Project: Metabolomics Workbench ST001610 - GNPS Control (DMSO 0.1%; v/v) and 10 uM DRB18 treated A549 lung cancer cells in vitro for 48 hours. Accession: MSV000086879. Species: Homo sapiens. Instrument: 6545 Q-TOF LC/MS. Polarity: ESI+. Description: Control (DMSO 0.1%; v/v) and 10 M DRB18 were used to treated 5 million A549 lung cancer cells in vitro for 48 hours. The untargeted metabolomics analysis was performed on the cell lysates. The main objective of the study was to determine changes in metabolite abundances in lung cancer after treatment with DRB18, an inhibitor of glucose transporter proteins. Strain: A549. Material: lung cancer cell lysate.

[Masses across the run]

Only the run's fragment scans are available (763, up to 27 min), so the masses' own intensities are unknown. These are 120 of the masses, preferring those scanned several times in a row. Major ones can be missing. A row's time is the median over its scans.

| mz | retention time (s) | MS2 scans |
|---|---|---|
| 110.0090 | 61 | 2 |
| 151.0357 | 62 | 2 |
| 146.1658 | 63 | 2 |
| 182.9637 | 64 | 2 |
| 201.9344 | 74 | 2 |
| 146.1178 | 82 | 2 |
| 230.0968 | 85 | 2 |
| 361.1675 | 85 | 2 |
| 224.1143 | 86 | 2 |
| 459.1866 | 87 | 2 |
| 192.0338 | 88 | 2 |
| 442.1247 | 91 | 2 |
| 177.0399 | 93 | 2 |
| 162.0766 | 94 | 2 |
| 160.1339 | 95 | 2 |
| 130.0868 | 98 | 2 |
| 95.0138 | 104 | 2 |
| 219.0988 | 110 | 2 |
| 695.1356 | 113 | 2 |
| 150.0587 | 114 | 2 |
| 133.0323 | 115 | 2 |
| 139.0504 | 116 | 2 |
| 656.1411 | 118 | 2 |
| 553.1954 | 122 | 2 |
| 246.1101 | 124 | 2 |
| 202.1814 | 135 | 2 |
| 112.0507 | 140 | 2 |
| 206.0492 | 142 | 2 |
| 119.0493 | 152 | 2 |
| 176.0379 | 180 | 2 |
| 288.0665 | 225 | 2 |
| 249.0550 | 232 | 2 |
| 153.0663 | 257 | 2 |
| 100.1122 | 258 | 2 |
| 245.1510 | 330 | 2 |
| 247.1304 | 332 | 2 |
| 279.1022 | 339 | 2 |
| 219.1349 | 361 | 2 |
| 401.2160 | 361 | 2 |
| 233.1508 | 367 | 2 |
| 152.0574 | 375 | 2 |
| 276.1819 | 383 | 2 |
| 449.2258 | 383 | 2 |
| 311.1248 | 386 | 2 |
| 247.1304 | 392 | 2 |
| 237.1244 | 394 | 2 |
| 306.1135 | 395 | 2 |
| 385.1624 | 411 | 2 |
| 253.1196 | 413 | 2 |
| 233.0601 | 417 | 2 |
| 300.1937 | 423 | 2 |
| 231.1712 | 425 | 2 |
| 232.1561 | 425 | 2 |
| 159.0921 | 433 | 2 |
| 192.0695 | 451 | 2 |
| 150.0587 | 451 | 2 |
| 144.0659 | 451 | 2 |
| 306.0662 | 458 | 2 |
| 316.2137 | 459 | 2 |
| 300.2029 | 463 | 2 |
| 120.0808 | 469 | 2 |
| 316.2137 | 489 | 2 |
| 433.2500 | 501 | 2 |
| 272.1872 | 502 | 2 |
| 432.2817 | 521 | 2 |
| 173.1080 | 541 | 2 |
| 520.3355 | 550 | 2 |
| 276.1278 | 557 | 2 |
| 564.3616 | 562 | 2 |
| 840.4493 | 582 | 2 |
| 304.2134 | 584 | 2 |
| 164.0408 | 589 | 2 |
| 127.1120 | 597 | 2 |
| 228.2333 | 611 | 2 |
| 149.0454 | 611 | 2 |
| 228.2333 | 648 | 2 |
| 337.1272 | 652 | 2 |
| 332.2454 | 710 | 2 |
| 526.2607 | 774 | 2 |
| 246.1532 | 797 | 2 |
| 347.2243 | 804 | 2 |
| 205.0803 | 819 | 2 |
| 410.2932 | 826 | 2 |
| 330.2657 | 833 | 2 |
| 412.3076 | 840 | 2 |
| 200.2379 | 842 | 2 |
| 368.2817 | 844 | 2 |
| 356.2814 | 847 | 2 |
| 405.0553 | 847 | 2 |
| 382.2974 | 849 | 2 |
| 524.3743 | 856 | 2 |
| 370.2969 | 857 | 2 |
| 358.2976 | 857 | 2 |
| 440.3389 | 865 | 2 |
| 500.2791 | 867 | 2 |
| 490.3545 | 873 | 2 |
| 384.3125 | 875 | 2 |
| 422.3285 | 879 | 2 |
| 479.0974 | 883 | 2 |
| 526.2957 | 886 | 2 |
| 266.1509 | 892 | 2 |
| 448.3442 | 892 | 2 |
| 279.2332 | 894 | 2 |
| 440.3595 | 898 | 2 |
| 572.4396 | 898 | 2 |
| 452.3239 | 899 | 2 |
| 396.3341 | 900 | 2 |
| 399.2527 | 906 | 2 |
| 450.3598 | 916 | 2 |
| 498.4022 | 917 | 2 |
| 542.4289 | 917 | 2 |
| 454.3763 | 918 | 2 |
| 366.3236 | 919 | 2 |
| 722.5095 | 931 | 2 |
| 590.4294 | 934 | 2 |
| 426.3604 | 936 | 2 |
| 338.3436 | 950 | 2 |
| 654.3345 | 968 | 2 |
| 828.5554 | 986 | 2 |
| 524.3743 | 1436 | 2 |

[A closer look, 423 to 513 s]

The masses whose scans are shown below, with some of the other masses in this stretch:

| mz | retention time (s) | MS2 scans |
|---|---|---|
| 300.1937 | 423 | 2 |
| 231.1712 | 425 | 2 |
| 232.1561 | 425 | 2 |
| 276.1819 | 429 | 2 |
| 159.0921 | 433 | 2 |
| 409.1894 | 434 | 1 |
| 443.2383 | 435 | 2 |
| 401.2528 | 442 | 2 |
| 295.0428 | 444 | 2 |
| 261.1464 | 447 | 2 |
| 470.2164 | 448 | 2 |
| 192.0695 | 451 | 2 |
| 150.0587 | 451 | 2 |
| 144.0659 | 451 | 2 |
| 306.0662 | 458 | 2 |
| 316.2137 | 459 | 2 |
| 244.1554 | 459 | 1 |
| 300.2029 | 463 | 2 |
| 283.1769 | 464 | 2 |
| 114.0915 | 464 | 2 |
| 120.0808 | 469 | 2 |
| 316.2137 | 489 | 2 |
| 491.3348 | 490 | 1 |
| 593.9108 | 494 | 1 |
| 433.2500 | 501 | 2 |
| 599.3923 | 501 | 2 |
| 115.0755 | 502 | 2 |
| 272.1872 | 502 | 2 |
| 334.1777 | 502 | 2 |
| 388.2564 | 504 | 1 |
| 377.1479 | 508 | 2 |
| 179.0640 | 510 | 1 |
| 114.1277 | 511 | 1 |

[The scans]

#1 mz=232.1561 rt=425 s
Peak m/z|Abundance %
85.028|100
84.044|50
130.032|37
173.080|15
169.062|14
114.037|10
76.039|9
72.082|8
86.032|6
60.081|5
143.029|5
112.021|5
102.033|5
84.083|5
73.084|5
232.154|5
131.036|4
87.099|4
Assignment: CAR 4:0, C11H21NO4, [M+H]+; acylcarnitine by its class-specific fragments. The spectrum gives chain length, not branching or attachment site.
Fragment ions:
232.154: precursor
173.080: C8H13O4+
102.033: C7H4N+
85.028: C4H5O2+
84.044: C4H6NO+
76.039: C2H6NO2+
60.081: C3H10N+

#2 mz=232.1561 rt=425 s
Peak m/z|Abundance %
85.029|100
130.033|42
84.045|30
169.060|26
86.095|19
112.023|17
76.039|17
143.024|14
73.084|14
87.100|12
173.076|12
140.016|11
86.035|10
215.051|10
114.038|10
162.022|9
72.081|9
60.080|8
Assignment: Tentative composition C11H22NO4+.

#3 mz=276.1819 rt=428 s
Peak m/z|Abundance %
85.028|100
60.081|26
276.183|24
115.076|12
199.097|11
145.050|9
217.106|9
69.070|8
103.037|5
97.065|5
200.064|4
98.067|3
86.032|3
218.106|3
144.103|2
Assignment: Fragments are those of a acylcarnitine. Mass fits CAR 6:0;O, C13H25NO5, as [M+H]+. The places of the oxygens and of any double bond are not determined.
Fragment ions:
276.183: precursor
217.106: C10H17O5+
199.097: C10H15O4+
145.050: C6H9O4+
115.076: C6H11O2+
97.065: C6H9O+
85.028: C4H5O2+
69.070: C5H9+
60.081: C3H10N+

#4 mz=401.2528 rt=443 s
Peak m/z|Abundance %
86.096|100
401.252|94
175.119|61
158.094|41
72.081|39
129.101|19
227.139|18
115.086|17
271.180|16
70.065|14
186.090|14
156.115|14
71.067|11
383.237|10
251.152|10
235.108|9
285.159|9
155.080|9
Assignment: Fragments with one fitting formula: 115.086 C5H11N2O+, 86.096 C5H12N+, 72.081 C4H10N+, 70.065 C4H8N+. Tentative formulas, best first: C17H33N6O5+ 0.12. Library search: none.

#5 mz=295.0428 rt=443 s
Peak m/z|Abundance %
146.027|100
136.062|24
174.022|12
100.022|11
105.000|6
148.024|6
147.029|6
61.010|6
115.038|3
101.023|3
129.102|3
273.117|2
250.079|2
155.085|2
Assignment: Tentative composition C9H15N2O5S2+. Likely class: Carboxylic acids and derivatives.
Fragment ions:
174.022: C6H8NO3S+
148.024: C4H6NO5+
146.027: C5H8NO2S+
136.062: C7H8N2O+•
105.000: C3H5O2S+
100.022: C4H6NS+
61.010: C2H5S+
Candidates for C9H14N2O5S2 [M+H]+, with the chance of each:
CC1(C(=O)NC(CS)C(=O)O)NC(C(=O)O)CS1 (in silico) 7%
O=C(O)C(CS)NC(=O)C1CSCC(C(=O)O)N1 (in silico) 3%
other 90%

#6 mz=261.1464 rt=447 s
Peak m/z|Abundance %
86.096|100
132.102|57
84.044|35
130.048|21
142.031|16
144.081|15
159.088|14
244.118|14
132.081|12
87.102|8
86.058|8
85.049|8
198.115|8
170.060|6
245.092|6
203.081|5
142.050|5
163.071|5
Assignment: [M+H]+ of C11H20N2O5; a weak lead is gamma-Glutamylleucine, CC(C)CC(NC(=O)CCC(N)C(=O)O)C(=O)O or something close to it. Likely class: Carboxylic acids and derivatives.
Fragment ions:
244.118: C11H18NO5+
163.071: C5H11N2O4+
144.081: C10H10N+
142.050: C6H8NO3+
132.102: C6H14NO2+
132.081: C9H10N+
86.096: C5H12N+
84.044: C4H6NO+

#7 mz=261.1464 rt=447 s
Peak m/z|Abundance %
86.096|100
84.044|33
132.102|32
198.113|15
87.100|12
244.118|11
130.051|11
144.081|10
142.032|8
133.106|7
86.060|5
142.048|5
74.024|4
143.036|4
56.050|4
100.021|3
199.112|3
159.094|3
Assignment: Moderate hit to gamma-Glutamylleucine, C(=O)(O)C(N)CCC(O)=NC(CC(C)C)C(=O)O; C11H20N2O5 as [M+H]+. The formula is firmer than the structure. (Organic acids and derivatives > Carboxylic acids and derivatives).
Fragment ions:
244.118: C11H18NO5+
198.113: C10H16NO3+
132.102: C6H14NO2+
130.051: C5H8NO3+
86.096: C5H12N+
86.060: C4H8NO+
84.044: C4H6NO+
56.050: C3H6N+

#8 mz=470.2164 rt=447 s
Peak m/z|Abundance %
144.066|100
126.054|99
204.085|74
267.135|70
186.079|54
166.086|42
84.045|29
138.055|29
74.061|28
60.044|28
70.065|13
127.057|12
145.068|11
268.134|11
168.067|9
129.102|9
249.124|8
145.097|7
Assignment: C21H32N3O9+; most likely C21H31N3O9 as [M+H]+. No structure assigned. Likely class: Carboxylic acids and derivatives.
Fragment ions:
267.135: C13H19N2O4+
249.124: C13H17N2O3+
186.079: C11H10N2O+•
166.086: C9H12NO2+
145.097: C6H13N2O2+
144.066: C6H10NO3+
138.055: C7H8NO2+
129.102: C6H13N2O+
126.054: C6H8NO2+
74.061: C3H8NO+
70.065: C4H8N+
60.044: C2H6NO+
Candidates for C21H31N3O9 [M+H]+, with the chance of each:
CC(=O)NC1C(OC(C)C(N)C(=O)NC(Cc2ccccc2)C(=O)O)OC(CO)C(O)C1O (in silico) 22%
other 78%

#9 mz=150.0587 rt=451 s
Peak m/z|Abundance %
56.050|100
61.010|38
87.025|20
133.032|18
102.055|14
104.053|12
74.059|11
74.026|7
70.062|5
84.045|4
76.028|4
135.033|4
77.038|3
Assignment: C5H11NO2S, seen as [M+H]+. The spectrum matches Methionine, CSCCC(N)C(=O)O (MSI level 2). (Carboxylic acids and derivatives).
Fragment ions:
133.032: C5H9O2S+
104.053: C4H10NS+
102.055: C4H8NO2+
84.045: C4H6NO+
74.059: C3H8NO+
61.010: C2H5S+
56.050: C3H6N+

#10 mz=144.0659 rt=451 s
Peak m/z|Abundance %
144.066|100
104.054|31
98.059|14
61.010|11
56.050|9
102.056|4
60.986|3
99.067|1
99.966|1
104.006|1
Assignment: Ion formula C6H10NO3+; adduct and structure open. This scan alone may not settle the call.

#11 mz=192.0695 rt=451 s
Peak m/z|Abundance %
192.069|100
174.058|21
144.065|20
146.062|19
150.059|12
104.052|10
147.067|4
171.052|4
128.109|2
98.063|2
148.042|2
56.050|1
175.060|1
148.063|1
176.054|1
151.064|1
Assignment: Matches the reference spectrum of N-acetyl-dl-methionine. Formula C7H13NO3S, ion [M+H]+, structure CSCCC(NC(C)=O)C(=O)O. Regioisomers cannot be ruled out by MS2. Compound class: Organic acids and derivatives > Carboxylic acids and derivatives.
Fragment ions:
192.069: precursor
174.058: C7H12NO2S+
150.059: C5H12NO2S+
144.065: C6H10NO3+
56.050: C3H6N+

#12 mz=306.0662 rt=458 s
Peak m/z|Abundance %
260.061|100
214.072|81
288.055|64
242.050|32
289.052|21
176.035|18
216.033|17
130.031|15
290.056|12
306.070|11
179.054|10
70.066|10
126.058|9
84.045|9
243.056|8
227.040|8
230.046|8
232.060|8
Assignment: Precursor loses CH2O2 + H2O to 242.050. Fragments with one fitting formula: 84.045 C4H6NO+, 70.066 C4H8N+. No formula scored well. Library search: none.

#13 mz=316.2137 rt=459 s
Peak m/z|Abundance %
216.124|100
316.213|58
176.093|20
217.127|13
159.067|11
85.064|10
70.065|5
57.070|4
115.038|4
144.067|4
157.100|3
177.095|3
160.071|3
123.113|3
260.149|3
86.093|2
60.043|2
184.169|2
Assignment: Tentative composition C16H30NO5+. This spectrum alone may not be enough to confirm it.
Fragment ions:
316.213: precursor
216.124: C10H18NO4+
159.067: C10H9NO+•
70.065: C4H8N+
57.070: C4H9+
Candidates for C16H29NO5 [M+H]+, with the chance of each:
COC(=O)CCC(=O)OCCN1C(C)(C)CC(O)CC1(C)C 15%
other 85%

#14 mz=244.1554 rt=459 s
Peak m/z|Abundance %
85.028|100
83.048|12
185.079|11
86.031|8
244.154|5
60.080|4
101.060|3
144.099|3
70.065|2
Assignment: Ion formula C12H22NO4+; adduct and structure open. Likely class: Fatty Acyls. This scan alone may not settle the call.
Fragment ions:
244.154: precursor
85.028: C4H5O2+
60.080: C3H10N+

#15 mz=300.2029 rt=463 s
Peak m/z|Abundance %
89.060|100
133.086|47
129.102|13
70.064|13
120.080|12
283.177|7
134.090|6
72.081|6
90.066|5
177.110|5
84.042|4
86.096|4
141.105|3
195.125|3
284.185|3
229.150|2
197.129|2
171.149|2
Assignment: Tentatively Hexaethylene glycol, OCCOCCOCCOCCOCCOCCO (C12H26O7, [M+NH4]+). This ion alone may not settle the call.
Fragment ions:
133.086: C6H13O3+
89.060: C4H9O2+

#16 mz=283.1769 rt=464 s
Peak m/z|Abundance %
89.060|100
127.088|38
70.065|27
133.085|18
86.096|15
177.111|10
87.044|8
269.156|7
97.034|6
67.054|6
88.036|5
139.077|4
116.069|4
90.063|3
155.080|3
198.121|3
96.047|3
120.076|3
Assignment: Elutes with scan 15, and the two masses fit one molecule, C12H26O7, as [M+NH4]+ there and [M+H]+ here. From this scan alone: Fragments with one fitting formula: 89.060 C4H9O2+, 86.096 C5H12N+, 70.065 C4H8N+, 67.054 C5H7+. No formula scored well. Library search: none.

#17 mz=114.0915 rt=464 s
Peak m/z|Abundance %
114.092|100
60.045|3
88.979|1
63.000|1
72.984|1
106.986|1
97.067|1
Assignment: Tentative composition C6H12NO+. This scan alone may not settle the call.

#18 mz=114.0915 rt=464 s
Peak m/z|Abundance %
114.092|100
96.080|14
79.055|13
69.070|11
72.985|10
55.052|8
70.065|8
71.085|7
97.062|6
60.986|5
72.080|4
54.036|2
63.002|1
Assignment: Ion formula C6H12NO+; adduct and structure open.
Fragment ions:
114.092: precursor
96.080: C6H10N+
79.055: C6H7+
72.080: C4H10N+
71.085: C5H11+
70.065: C4H8N+
69.070: C5H9+

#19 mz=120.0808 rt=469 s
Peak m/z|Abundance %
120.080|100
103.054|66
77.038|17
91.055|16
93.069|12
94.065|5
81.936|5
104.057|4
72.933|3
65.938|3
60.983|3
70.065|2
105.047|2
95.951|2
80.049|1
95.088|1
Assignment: Ion formula C8H10N+; adduct and structure open.
Fragment ions:
120.080: precursor
103.054: C8H7+
94.065: C6H8N+
93.069: C7H9+
77.038: C6H5+

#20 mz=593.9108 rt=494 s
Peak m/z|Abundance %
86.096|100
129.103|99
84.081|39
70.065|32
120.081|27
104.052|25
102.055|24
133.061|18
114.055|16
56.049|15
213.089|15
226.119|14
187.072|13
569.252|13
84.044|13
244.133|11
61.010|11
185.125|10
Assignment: Fragments with one fitting formula: 129.103 C6H13N2O+, 120.081 C8H10N+, 114.055 C5H8NO2+, 102.055 C4H8NO2+, 86.096 C5H12N+, 84.081 C5H10N+, 84.044 C4H6NO+, 70.065 C4H8N+, 56.049 C3H6N+. No formula scored well. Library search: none.

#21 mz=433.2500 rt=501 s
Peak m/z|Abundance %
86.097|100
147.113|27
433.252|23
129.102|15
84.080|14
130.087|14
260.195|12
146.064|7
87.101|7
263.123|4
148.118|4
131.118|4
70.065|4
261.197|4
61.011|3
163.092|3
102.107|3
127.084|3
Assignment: C19H37N4O5S+; most likely C19H36N4O5S as [M+H]+. No structure assigned. Likely class: Polypeptides.
Fragment ions:
433.252: precursor
147.113: C6H15N2O2+
146.064: C6H12NOS+
130.087: C6H12NO2+
129.102: C6H13N2O+
86.097: C5H12N+
84.080: C5H10N+

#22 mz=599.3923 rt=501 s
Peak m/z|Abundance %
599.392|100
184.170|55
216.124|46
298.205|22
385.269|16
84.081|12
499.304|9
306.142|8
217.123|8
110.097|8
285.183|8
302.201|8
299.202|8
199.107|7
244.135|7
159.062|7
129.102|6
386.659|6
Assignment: Fragments with one fitting formula: 110.097 C7H12N+, 84.081 C5H10N+. No formula scored well. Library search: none.

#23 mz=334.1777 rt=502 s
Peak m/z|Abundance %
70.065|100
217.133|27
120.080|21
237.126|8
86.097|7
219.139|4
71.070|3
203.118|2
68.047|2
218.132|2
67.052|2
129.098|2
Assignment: [M+H]+ of C17H23N3O4; a weak lead is Pro-Phe-Ala, CC(NC(=O)C(Cc1ccccc1)NC(=O)C1CCCN1)C(=O)O or something close to it.
Fragment ions:
217.133: C13H17N2O+
120.080: C8H10N+
86.097: C5H12N+
70.065: C4H8N+

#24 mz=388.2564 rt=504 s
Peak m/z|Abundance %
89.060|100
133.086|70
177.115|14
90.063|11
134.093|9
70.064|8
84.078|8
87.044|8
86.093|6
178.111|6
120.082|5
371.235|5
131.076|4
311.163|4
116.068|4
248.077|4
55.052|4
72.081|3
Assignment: Likely Octaethylene glycol, OCCOCCOCCOCCOCCOCCOCCOCCO (C16H34O9, [M+NH4]+). Likely class: Organooxygen compounds. This scan alone may not settle the call.
Fragment ions:
177.115: C11H15NO+•
133.086: C6H13O3+
89.060: C4H9O2+
87.044: C4H7O2+
Candidates for C16H34O9 [M+NH4]+, with the chance of each:
Octaethylene glycol, OCCOCCOCCOCCOCCOCCOCCOCCO 82%
other 18%

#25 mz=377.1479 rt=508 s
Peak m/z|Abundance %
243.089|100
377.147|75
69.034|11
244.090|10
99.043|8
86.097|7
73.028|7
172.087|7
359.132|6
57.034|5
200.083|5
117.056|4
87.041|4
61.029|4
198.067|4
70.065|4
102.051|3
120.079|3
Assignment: Formula C17H20N4O6, ion [M+H]+. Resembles Riboflavin (c12cc(C)c(C)cc1n(CC(O)C(O)C(O)CO)c1nc(=O)[nH]c(=O)c-1n2) but not peak for peak; possibly an isomer. Class: Pteridines and derivatives.
Fragment ions:
377.147: precursor
243.089: C14H13NO3+•
200.083: C11H10N3O+
172.087: C10H10N3+
99.043: C5H7O2+
73.028: C3H5O2+
69.034: C4H5O+
61.029: C2H5O2+
57.034: C3H5O+

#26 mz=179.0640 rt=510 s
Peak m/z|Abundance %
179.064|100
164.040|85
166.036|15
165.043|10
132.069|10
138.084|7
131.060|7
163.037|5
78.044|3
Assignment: Fragments with one fitting formula: 131.060 C8H7N2+. Tentative formulas, best first: C9H11N2S+ 0.39. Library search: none.

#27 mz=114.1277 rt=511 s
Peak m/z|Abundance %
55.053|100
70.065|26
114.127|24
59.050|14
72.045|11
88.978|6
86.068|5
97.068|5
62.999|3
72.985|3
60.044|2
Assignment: Precursor loses C3H9N to 55.053. Fragments with one fitting formula: 70.065 C4H8N+. No formula scored well. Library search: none.

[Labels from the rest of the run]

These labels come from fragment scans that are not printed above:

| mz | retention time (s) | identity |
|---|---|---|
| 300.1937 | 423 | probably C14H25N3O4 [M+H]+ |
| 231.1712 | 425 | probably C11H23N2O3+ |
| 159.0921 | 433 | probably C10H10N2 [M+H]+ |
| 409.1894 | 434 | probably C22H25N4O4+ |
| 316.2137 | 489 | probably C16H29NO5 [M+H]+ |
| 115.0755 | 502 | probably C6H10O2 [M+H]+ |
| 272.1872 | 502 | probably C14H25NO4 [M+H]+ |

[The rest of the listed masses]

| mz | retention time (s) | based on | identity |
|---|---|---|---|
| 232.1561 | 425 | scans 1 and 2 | CAR 4:0, C11H21NO4 [M+H]+ |
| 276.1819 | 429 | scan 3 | CAR 6:0;O, C13H25NO5 [M+H]+ |
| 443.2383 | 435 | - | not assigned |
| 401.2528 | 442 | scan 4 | not assigned |
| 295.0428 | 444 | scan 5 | tentatively C9H15N2O5S2+ |
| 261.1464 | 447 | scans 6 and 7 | tentatively gamma-Glutamylleucine or an isomer, C11H20N2O5 [M+H]+ |
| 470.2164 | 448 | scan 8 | probably C21H31N3O9 [M+H]+ |
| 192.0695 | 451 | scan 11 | putatively N-acetyl-dl-methionine, C7H13NO3S [M+H]+ |
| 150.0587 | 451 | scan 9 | putatively Methionine, C5H11NO2S [M+H]+ |
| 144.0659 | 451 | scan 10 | probably C6H10NO3+ |
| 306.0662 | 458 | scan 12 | not assigned |
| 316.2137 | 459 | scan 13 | tentatively C16H30NO5+ |
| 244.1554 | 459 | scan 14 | probably C12H22NO4+ |
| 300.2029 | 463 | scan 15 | tentatively Hexaethylene glycol, C12H26O7 [M+NH4]+, usually a lab contaminant |
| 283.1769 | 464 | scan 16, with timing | probably [M+H]+ of the molecule that gives 300.2029 (tentatively Hexaethylene glycol), usually a lab contaminant |
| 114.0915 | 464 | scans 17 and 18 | tentatively C6H12NO+ |
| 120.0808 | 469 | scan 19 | C8H10N+ |
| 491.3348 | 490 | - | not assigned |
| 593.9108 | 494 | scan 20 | not assigned |
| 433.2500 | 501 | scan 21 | probably C19H36N4O5S [M+H]+ |
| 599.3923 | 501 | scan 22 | not assigned |
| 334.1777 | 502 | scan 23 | tentatively Pro-Phe-Ala or an isomer, C17H23N3O4 [M+H]+ |
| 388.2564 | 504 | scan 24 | likely Octaethylene glycol, C16H34O9 [M+NH4]+, usually a lab contaminant |
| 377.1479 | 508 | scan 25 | tentatively Riboflavin or an isomer, C17H20N4O6 [M+H]+ |
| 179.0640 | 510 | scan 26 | not assigned |
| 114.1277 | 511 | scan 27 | not assigned |

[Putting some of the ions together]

- At 463 s, 2 masses probably come from one molecule, tentatively Hexaethylene glycol (C12H26O7), usually a lab contaminant: 300.2029 [M+NH4]+ and 283.1769 [M+H]+.